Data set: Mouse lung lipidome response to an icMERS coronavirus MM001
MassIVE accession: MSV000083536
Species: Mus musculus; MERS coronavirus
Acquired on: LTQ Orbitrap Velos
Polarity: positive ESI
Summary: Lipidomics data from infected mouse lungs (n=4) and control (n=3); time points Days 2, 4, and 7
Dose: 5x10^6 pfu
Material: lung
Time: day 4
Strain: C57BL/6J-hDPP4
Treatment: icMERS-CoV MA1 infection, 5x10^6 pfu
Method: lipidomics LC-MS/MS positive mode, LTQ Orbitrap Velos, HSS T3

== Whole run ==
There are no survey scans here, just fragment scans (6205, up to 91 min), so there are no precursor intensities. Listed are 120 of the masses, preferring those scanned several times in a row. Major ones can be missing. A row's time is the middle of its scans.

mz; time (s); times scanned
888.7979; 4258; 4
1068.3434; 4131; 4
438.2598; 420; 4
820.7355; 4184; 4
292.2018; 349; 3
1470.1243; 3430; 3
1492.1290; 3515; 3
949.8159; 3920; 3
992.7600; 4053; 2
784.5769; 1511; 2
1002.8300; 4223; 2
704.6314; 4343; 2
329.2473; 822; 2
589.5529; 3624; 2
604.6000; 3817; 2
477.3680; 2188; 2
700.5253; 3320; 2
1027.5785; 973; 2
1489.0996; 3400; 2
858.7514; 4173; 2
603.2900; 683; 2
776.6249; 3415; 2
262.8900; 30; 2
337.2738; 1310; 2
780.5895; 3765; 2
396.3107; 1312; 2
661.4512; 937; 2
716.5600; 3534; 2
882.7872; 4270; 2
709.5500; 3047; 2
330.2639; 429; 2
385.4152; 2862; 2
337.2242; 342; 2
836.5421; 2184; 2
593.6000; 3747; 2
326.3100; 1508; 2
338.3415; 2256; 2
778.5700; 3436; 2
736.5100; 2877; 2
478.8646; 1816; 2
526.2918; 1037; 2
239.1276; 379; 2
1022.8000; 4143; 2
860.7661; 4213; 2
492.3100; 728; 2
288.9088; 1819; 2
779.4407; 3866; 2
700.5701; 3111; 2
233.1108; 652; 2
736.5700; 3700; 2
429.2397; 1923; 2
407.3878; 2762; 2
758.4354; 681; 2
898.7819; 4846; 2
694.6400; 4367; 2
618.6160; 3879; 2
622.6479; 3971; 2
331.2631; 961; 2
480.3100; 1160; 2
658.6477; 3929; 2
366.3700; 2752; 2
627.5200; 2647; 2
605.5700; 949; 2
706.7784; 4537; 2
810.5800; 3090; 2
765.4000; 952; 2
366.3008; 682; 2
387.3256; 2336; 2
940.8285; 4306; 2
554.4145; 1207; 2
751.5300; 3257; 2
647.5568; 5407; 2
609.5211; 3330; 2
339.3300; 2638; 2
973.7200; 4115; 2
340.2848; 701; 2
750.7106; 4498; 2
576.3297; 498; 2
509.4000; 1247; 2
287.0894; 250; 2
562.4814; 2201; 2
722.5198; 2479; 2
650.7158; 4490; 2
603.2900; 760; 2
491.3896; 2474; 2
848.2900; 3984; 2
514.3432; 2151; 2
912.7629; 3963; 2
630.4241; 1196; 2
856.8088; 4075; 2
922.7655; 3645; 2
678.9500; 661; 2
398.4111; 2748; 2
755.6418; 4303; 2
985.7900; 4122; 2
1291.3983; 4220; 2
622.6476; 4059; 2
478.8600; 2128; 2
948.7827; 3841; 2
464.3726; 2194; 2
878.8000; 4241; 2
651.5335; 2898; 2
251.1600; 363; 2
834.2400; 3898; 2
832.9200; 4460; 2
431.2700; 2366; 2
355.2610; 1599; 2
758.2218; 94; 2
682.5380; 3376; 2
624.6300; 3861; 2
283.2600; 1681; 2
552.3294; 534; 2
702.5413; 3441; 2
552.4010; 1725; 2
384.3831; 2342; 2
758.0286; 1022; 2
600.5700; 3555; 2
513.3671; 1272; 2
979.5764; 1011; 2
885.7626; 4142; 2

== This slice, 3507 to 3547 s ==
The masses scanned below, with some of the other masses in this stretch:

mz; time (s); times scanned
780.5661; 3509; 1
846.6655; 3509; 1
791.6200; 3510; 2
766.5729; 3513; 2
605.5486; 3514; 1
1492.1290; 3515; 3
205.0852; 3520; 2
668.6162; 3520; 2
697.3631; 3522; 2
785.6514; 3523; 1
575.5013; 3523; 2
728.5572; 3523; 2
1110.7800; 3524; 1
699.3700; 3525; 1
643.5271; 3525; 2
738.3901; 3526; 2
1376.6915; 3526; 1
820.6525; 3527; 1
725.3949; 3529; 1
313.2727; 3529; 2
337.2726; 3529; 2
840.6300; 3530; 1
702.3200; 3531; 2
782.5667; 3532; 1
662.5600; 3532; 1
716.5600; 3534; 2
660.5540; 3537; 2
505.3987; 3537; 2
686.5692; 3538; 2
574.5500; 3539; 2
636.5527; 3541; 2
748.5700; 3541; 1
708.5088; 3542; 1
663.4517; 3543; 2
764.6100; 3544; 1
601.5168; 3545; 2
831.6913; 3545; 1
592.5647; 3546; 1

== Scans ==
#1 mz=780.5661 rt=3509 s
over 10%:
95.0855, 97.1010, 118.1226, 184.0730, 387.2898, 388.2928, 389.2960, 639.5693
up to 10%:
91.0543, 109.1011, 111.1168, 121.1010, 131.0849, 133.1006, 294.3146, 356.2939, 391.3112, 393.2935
Low-mass fragments fit 121.1010 C9H13+, 118.1226 C6H16NO+, 111.1168 C8H15+, 97.1010 C7H13+, 95.0855 C7H11+, 91.0543 C7H7+.

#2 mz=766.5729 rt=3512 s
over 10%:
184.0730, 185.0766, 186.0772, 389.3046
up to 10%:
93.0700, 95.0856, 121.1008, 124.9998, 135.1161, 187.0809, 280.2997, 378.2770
Level 3: PC O-36:5 | C44H80NO7P | [M+H]+.
Assigned peaks: 184.0730 = C5H15NO4P+; 280.2997 = C19H38N+; 389.3046 = C25H41O3+

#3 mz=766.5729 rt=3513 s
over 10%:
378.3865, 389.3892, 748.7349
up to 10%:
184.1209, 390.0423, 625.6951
Composition C44H81NO7P+; not identified further. Class: Glycerophospholipids. A better scan would help confirm this.

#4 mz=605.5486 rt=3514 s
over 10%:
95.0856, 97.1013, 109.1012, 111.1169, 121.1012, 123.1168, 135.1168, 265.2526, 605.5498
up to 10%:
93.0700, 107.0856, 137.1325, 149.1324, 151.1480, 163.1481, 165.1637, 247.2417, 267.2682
Composition C39H73O4+; not identified further. Class: Glycerolipids.
Assigned peaks: 93.0700 = C7H9+; 95.0856 = C7H11+; 97.1013 = C7H13+; 107.0856 = C8H11+; 109.1012 = C8H13+; 111.1169 = C8H15+; 121.1012 = C9H13+; 123.1168 = C9H15+; 135.1168 = C10H15+; 137.1325 = C10H17+; 149.1324 = C11H17+; 151.1480 = C11H19+; 163.1481 = C12H19+; 165.1637 = C12H21+; 247.2417 = C18H31+; 265.2526 = C18H33O+; 267.2682 = C18H35O+; 605.5498 = C39H73O4+ precursor

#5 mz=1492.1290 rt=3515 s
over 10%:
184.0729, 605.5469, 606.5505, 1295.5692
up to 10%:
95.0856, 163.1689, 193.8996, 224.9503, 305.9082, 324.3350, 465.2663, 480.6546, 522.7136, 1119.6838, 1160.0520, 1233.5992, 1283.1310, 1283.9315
Tentative composition C82H161N2O16P2+. Another ion of the same compound would help confirm this. Much of the strong signal is not assigned to this ion.

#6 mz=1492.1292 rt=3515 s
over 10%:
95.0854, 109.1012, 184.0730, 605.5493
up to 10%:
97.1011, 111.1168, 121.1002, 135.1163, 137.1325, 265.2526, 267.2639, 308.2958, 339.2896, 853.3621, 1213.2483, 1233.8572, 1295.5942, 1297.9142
Tentative composition C82H161N2O16P2+. Another ion of the same compound would help confirm this. Much of the strong signal is not assigned to this ion.

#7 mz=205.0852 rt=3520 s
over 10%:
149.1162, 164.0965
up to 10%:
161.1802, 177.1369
Tentative composition C12H13O3+. Much of the strong signal is not assigned to this ion.

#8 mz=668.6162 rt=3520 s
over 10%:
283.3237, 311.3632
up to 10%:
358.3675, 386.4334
Tentative composition C41H82NO5+.

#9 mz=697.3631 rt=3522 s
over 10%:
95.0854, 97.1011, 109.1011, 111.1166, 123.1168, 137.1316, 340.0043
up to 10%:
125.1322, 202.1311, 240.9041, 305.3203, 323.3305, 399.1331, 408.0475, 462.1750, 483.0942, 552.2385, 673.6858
Low-mass fragments fit 125.1322 C9H17+, 123.1168 C9H15+, 111.1166 C8H15+, 109.1011 C8H13+, 97.1011 C7H13+, 95.0854 C7H11+.

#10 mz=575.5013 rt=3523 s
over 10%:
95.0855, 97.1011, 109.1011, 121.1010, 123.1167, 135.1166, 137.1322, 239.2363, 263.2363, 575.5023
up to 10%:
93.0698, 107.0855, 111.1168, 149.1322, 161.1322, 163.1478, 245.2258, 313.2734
Ion C37H67O4+, likely [M+H-H2O]+ of C37H68O5; structure open. Class: Glycerolipids.
Assigned peaks: 93.0698 = C7H9+; 95.0855 = C7H11+; 97.1011 = C7H13+; 107.0855 = C8H11+; 109.1011 = C8H13+; 111.1168 = C8H15+; 121.1010 = C9H13+; 123.1167 = C9H15+; 135.1166 = C10H15+; 137.1322 = C10H17+; 149.1322 = C11H17+; 161.1322 = C12H17+; 163.1478 = C12H19+; 239.2363 = C16H31O+; 245.2258 = C18H29+; 263.2363 = C18H31O+; 313.2734 = C19H37O3+; 575.5023 = C37H67O4+ precursor

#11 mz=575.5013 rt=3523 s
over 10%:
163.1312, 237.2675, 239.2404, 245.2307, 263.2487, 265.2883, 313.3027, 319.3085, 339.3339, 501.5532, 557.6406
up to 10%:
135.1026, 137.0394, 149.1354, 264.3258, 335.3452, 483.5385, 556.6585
Tentative composition C37H67O4+.

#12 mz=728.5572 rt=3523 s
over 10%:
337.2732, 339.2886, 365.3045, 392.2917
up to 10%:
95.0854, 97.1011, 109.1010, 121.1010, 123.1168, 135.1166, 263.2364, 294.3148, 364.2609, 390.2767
Ion C41H79NO7P+, likely [M+H]+ of C41H78NO7P; structure open. Class: Glycerophospholipids.
Assigned peaks: 95.0854 = C7H11+; 109.1010 = C8H13+; 294.3148 = C20H40N+; 337.2732 = C21H37O3+; 339.2886 = C21H39O3+; 365.3045 = C23H41O3+

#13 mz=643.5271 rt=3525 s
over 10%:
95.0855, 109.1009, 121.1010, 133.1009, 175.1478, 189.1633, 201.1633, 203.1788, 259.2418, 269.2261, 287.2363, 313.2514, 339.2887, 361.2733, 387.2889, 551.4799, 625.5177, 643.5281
Ion C41H71O5+, likely [M+H]+ of C41H70O5; structure open. Class: Glycerolipids.
Assigned peaks: 95.0855 = C7H11+; 109.1009 = C8H13+; 121.1010 = C9H13+; 133.1009 = C10H13+; 175.1478 = C13H19+; 189.1633 = C14H21+; 201.1633 = C15H21+; 203.1788 = C15H23+; 259.2418 = C19H31+; 269.2261 = C20H29+; 287.2363 = C20H31O+; 313.2514 = C22H33O+; 339.2887 = C21H39O3+; 361.2733 = C23H37O3+; 387.2889 = C25H39O3+; 551.4799 = C38H63O2+ (loss of C3H8O3); 625.5177 = C41H69O4+ (loss of H2O); 643.5281 = C41H71O5+ precursor

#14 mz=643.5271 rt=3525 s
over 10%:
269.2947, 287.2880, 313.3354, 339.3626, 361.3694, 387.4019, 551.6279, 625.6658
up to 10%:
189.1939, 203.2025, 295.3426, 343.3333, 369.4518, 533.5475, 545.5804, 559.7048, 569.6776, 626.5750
Composition C41H71O5+; not identified further. A better scan would help confirm this. Much of the strong signal is not assigned to this ion.

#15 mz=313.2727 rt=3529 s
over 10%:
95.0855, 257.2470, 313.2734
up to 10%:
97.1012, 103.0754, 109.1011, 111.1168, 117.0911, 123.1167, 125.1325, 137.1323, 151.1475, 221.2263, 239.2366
Probably MG 16:0, C19H38O4, as [M+H-H2O]+.
Assigned peaks: 95.0855 = C7H11+; 97.1012 = C7H13+; 103.0754 = C5H11O2+; 109.1011 = C8H13+; 111.1168 = C8H15+; 117.0911 = C6H13O2+; 123.1167 = C9H15+; 125.1325 = C9H17+; 137.1323 = C10H17+; 151.1475 = C11H19+; 221.2263 = C16H29+ (loss of C3H8O3); 239.2366 = C16H31O+ (loss of C3H6O2); 257.2470 = C16H33O2+ (loss of C3H4O); 313.2734 = C19H37O3+ precursor

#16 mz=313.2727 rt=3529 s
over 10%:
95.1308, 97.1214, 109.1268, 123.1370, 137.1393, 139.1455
Tentative composition C19H37O3+.

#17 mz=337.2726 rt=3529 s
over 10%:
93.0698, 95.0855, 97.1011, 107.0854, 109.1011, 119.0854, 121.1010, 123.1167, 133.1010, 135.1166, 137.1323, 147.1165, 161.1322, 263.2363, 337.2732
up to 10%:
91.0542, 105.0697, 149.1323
Composition C21H37O3+; not identified further. May be an in-source fragment.
Assigned peaks: 91.0542 = C7H7+; 93.0698 = C7H9+; 95.0855 = C7H11+; 97.1011 = C7H13+; 105.0697 = C8H9+; 107.0854 = C8H11+; 109.1011 = C8H13+; 119.0854 = C9H11+; 121.1010 = C9H13+; 123.1167 = C9H15+; 133.1010 = C10H13+; 135.1166 = C10H15+; 137.1323 = C10H17+; 147.1165 = C11H15+; 149.1323 = C11H17+; 161.1322 = C12H17+; 263.2363 = C18H31O+ (loss of C3H6O2); 337.2732 = C21H37O3+ precursor

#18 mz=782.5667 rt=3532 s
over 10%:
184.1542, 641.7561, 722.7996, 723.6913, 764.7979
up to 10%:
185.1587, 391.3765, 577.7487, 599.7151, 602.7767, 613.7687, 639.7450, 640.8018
Tentative composition C44H81NO8P+. Much of the strong signal is not assigned to this ion.

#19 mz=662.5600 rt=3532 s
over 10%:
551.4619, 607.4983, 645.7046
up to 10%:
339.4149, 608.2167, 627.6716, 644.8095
Tentative composition C41H74NO5+. The selected precursor is its M+2 isotope peak.

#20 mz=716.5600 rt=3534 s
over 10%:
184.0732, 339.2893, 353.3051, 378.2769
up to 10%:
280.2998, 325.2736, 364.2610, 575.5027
Ion C40H79NO7P+, likely [M+H]+ of C40H78NO7P; structure open. Class: Glycerophospholipids.
Assigned peaks: 184.0732 = C5H15NO4P+; 339.2893 = C21H39O3+; 353.3051 = C22H41O3+

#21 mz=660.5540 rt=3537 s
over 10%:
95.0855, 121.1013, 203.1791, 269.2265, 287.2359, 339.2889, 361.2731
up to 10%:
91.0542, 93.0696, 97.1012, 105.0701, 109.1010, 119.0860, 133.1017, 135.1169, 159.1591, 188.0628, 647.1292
Tentative composition C41H74NO5+.
Assigned peaks: 91.0542 = C7H7+; 93.0696 = C7H9+; 95.0855 = C7H11+; 97.1012 = C7H13+; 105.0701 = C8H9+; 109.1010 = C8H13+; 119.0860 = C9H11+; 121.1013 = C9H13+; 133.1017 = C10H13+; 135.1169 = C10H15+; 203.1791 = C15H23+; 269.2265 = C20H29+; 287.2359 = C20H31O+; 339.2889 = C21H39O3+; 361.2731 = C23H37O3+

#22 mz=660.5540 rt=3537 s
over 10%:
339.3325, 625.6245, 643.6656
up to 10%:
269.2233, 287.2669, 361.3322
Likely inorganic or metal-containing ion.

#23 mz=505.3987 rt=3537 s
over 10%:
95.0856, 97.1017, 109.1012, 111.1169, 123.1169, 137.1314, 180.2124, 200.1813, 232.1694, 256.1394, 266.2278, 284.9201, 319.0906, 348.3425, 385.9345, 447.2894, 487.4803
Tentative composition C30H53N2O4+.
Assigned peaks: 95.0856 = C7H11+; 97.1017 = C7H13+; 109.1012 = C8H13+; 111.1169 = C8H15+; 123.1169 = C9H15+; 137.1314 = C10H17+; 232.1694 = C15H22NO+

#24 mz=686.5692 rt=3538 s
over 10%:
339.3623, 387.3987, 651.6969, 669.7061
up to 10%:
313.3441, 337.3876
Composition C43H76NO5+; not identified further. A better scan would help confirm this. Much of the strong signal is not assigned to this ion.

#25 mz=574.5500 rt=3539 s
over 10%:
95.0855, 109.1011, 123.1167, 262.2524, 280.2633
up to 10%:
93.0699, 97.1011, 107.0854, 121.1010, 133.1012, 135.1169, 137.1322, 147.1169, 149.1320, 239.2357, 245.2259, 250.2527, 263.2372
Low-mass fragments fit 123.1167 C9H15+, 121.1010 C9H13+, 109.1011 C8H13+, 97.1011 C7H13+, 95.0855 C7H11+. Formula candidates: C38H72NO2+, score 0.49.

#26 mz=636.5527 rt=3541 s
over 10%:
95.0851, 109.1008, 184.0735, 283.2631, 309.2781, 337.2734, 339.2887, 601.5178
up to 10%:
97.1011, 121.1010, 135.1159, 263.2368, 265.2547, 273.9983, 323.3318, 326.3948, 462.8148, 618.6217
Fragments are those of a diacylglycerol. Mass fits DG 18:1_18:2, C39H70O5, as [M+NH4]+.
Assigned peaks: 95.0851 = C7H11+; 97.1011 = C7H13+; 109.1008 = C8H13+; 121.1010 = C9H13+; 135.1159 = C10H15+; 263.2368 = C18H31O+; 283.2631 = C18H35O2+; 309.2781 = C20H37O2+; 323.3318 = C22H43O+; 337.2734 = C21H37O3+; 339.2887 = C21H39O3+; 601.5178 = C39H69O4+ (loss of H2O + NH3)

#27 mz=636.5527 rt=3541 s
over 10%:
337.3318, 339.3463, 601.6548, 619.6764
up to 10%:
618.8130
Composition C39H74NO5+; not identified further. A better scan would help confirm this. Much of the strong signal is not assigned to this ion.

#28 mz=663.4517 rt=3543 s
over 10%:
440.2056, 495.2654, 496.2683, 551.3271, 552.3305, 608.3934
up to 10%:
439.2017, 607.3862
Tentatively Tris(2,4-di-tert-butylphenyl)phosphate, CC(C)(C)c1ccc(OP(=O)(Oc2ccc(C(C)(C)C)cc2C(C)(C)C)Oc2ccc(C(C)(C)C)cc2C(C)(C)C)c(C(C)(C)C)c1 (C42H63O4P, [M+H]+). Much of the strong signal is not assigned to this ion.

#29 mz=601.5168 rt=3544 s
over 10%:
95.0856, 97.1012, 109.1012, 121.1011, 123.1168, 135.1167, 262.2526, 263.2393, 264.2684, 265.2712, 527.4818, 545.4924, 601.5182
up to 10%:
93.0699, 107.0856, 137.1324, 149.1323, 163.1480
Tentative composition C39H69O4+. Another ion of the same compound would help confirm this.
Assigned peaks: 93.0699 = C7H9+; 95.0856 = C7H11+; 97.1012 = C7H13+; 107.0856 = C8H11+; 109.1012 = C8H13+; 121.1011 = C9H13+; 123.1168 = C9H15+; 135.1167 = C10H15+; 137.1324 = C10H17+; 149.1323 = C11H17+; 163.1480 = C12H19+; 527.4818 = C36H63O2+ (loss of C3H6O2); 545.4924 = C36H65O3+ (loss of C3H4O); 601.5182 = C39H69O4+ precursor

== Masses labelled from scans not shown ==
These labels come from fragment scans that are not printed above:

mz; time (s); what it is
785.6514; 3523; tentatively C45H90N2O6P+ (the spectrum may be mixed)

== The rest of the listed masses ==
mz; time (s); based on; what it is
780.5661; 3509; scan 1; unassigned
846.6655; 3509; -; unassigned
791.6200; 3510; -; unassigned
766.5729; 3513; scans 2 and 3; PC O-36:5, C44H80NO7P [M+H]+
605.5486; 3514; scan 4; C39H73O4+
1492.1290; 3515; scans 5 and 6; tentatively C82H161N2O16P2+ (the spectrum may be mixed)
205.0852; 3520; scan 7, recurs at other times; tentatively C12H13O3+ (the spectrum may be mixed) (perhaps background, or a peak's tail)
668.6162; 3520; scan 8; tentatively C41H82NO5+
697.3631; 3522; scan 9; unassigned
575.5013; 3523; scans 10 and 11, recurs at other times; probably C37H68O5 [M+H-H2O]+ (perhaps background, or a peak's tail)
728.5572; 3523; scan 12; probably C41H78NO7P [M+H]+
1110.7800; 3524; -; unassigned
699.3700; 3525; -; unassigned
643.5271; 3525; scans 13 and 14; probably C41H70O5 [M+H]+
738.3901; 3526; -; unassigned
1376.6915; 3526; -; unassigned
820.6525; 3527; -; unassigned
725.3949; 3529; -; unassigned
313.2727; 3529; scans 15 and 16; likely MG 16:0, C19H38O4 [M+H-H2O]+
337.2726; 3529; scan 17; C21H37O3+
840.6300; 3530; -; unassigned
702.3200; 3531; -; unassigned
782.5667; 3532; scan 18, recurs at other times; tentatively C44H81NO8P+ (the spectrum may be mixed) (perhaps background, or a peak's tail)
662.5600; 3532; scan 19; perhaps an isotope peak of C41H74NO5+
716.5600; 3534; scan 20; probably C40H78NO7P [M+H]+
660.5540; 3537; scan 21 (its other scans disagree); tentatively C41H74NO5+
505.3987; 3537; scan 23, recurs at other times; tentatively C30H53N2O4+ (perhaps background, or a peak's tail)
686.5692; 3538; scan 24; probably C43H76NO5+ (the spectrum may be mixed)
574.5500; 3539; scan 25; unassigned
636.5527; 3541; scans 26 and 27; DG 18:1_18:2, C39H70O5 [M+NH4]+
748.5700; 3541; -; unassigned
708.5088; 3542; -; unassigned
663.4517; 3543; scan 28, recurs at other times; tentatively Tris(2,4-di-tert-butylphenyl)phosphate, C42H63O4P [M+H]+ (the spectrum may be mixed), usually a lab contaminant (perhaps background, or a peak's tail)
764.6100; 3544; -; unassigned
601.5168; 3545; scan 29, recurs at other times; tentatively C39H69O4+ (perhaps background, or a peak's tail)
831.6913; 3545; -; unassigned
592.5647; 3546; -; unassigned